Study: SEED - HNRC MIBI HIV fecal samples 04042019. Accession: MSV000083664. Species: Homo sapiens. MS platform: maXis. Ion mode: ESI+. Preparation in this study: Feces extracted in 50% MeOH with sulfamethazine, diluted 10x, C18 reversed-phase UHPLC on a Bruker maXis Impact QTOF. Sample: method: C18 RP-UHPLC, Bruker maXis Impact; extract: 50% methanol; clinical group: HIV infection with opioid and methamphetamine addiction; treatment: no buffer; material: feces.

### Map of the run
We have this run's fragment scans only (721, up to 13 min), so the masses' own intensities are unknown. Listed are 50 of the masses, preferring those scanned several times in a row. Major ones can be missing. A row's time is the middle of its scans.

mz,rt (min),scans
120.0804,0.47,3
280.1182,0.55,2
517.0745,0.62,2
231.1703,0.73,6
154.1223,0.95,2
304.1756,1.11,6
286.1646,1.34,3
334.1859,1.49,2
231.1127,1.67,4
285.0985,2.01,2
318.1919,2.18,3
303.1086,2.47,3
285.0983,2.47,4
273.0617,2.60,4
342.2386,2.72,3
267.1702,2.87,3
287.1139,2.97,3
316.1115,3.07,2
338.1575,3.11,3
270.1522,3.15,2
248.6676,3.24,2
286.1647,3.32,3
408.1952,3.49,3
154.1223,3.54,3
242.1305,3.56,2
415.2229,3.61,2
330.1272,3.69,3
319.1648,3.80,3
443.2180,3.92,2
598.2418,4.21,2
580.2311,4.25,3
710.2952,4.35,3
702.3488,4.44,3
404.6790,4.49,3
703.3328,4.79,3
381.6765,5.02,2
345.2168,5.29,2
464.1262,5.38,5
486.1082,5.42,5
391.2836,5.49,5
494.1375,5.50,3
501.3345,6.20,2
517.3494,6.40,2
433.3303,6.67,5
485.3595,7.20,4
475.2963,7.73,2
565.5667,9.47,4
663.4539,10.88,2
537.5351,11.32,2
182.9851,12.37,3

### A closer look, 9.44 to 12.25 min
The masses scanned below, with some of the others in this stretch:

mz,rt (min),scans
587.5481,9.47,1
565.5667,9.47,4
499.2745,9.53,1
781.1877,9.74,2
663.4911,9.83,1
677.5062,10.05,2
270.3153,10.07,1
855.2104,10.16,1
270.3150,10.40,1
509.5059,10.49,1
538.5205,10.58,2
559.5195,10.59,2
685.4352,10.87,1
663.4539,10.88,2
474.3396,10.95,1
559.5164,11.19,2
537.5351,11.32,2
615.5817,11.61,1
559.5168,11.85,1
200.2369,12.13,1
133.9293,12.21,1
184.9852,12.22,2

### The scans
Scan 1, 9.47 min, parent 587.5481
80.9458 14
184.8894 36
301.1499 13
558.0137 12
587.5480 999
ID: Composition C36H72N2NaO2+; not identified further. This ion alone may not settle the call.

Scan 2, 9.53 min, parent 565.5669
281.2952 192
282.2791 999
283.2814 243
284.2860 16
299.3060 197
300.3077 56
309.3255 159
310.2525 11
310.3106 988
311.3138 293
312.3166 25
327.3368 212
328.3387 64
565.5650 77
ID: Likely N-[2-(hexadecanoylamino)ethyl]octadecanamide, CCCCCCCCCCCCCCCCCC(=O)NCCNC(=O)CCCCCCCCCCCCCCC or a close isomer (C36H72N2O2, [M+H]+). Likely class: Fatty Acyls.
Fragment ions:
  565.5650 = precursor
  327.3368 = C20H43N2O+
  310.3106 = C20H40NO+
  309.3255 = C20H41N2+
  299.3060 = C18H39N2O+
  282.2791 = C18H36NO+
  281.2952 = C18H37N2+

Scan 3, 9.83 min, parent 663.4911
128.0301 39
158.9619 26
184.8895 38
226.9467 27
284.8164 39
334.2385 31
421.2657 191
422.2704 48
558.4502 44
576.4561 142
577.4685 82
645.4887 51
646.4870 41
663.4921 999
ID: [M+Na]+ of C36H68N2O7; a weak lead is Topostin D (D640), CCCCCCCCCCCCCC(CC(=O)NCC(=O)NC(CO)C(=O)O)OC(=O)CCCCCCCCCCCC(C)C or something close to it. Likely class: Carboxylic acids and derivatives.
Fragment ions:
  663.4921 = precursor
  646.4870 = C36H67N2NaO6+•
  576.4561 = C33H63NNaO5+
  558.4502 = C35H60NO4+
  421.2657 = C21H38N2NaO5+
  334.2385 = C23H30N2+•

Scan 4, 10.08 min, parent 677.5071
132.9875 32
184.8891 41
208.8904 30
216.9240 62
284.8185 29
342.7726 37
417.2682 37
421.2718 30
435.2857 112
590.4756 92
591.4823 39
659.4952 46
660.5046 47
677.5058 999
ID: Composition C37H70N2NaO7+; not identified further. This scan alone may not settle the call.

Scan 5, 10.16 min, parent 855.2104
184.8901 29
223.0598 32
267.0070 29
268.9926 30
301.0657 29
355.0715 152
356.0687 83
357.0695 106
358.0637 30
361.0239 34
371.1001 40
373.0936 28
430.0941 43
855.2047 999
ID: Reads as siloxane background ion.

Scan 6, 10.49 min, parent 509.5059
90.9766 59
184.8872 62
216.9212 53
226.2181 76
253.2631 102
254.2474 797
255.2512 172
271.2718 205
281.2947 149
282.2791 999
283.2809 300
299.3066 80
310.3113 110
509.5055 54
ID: [M+H]+ of C32H64N2O2; a weak lead is N-[2-(tetradecanoylamino)ethyl]hexadecanamide, CCCCCCCCCCCCCCCC(=O)NCCNC(=O)CCCCCCCCCCCCC or something close to it. This scan alone may not settle the call.
Fragment ions:
  509.5055 = precursor
  282.2791 = C18H36NO+
  281.2947 = C18H37N2+
  254.2474 = C16H32NO+
  253.2631 = C16H33N2+

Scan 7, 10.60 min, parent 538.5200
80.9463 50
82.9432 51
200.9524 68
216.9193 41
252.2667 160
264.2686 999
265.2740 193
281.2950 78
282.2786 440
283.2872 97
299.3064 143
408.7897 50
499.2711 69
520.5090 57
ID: Lipid: Cer 18:1;O2/16:0 (C34H67NO3, [M+H]+). Double-bond positions are not determined.
Fragment ions:
  520.5090 = C34H66NO2+
  282.2786 = C18H36NO+
  264.2686 = C18H34N+
  252.2667 = C17H34N+

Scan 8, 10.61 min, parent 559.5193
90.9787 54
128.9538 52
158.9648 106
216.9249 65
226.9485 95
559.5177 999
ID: Reads as inorganic or metal-containing ion.

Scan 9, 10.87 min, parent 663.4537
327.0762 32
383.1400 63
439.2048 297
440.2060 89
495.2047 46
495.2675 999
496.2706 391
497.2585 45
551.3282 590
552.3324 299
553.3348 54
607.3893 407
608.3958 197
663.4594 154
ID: [M+H]+ of Tris(2,4-di-tert-butylphenyl)phosphate (C42H63O4P); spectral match. CC(C)(C)c1ccc(OP(=O)(Oc2ccc(C(C)(C)C)cc2C(C)(C)C)Oc2ccc(C(C)(C)C)cc2C(C)(C)C)c(C(C)(C)C)c1 Stereochemistry is not determined. Compound class: Organic acids and derivatives / Organic phosphoric acids and derivatives.
Fragment ions:
  608.3958 = C38H57O4P+•
  607.3893 = C38H56O4P+
  552.3324 = C34H49O4P+•
  551.3282 = C34H48O4P+
  383.1400 = C22H24O4P+
  327.0762 = C18H16O4P+

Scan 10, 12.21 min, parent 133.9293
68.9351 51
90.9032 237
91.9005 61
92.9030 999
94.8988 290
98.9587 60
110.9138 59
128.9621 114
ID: Reads as inorganic or metal-containing ion.

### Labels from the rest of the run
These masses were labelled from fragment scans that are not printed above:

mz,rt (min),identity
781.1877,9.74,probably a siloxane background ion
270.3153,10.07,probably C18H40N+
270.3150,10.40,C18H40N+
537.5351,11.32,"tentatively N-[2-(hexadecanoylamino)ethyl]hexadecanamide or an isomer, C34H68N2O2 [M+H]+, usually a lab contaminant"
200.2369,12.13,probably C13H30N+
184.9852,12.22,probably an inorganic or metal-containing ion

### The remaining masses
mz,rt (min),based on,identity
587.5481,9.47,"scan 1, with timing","probably [M+Na]+ of the molecule that gives 565.5667 (likely N-[2-(hexadecanoylamino)ethyl]octadecanamide or an isomer), usually a lab contaminant"
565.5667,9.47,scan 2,"likely N-[2-(hexadecanoylamino)ethyl]octadecanamide or an isomer, C36H72N2O2 [M+H]+, usually a lab contaminant"
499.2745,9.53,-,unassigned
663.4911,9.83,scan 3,"tentatively Topostin D (D640) or an isomer, C36H68N2O7 [M+Na]+"
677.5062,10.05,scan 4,probably C37H70N2NaO7+
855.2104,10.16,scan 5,probably a siloxane background ion
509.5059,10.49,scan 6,"tentatively N-[2-(tetradecanoylamino)ethyl]hexadecanamide or an isomer, C32H64N2O2 [M+H]+, usually a lab contaminant"
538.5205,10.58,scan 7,"Cer 18:1;O2/16:0, C34H67NO3 [M+H]+"
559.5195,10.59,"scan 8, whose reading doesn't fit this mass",unassigned
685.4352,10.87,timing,"probably [M+Na]+ of the molecule that gives 663.4539 (putatively Tris(2,4-di-tert-butylphenyl)phosphate), usually a lab contaminant"
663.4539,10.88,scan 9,"putatively Tris(2,4-di-tert-butylphenyl)phosphate, C42H63O4P [M+H]+, usually a lab contaminant"
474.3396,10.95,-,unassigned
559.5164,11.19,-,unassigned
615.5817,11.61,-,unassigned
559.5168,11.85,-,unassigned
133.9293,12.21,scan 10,probably an inorganic or metal-containing ion

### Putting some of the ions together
- At 9.47 min, 2 masses probably come from one molecule, likely N-[2-(hexadecanoylamino)ethyl]octadecanamide or an isomer (C36H72N2O2), usually a lab contaminant: 565.5667 [M+H]+ and 587.5481 [M+Na]+.
- At 10.88 min, 2 masses probably come from one molecule, putatively Tris(2,4-di-tert-butylphenyl)phosphate (C42H63O4P), usually a lab contaminant: 663.4539 [M+H]+ and 685.4352 [M+Na]+.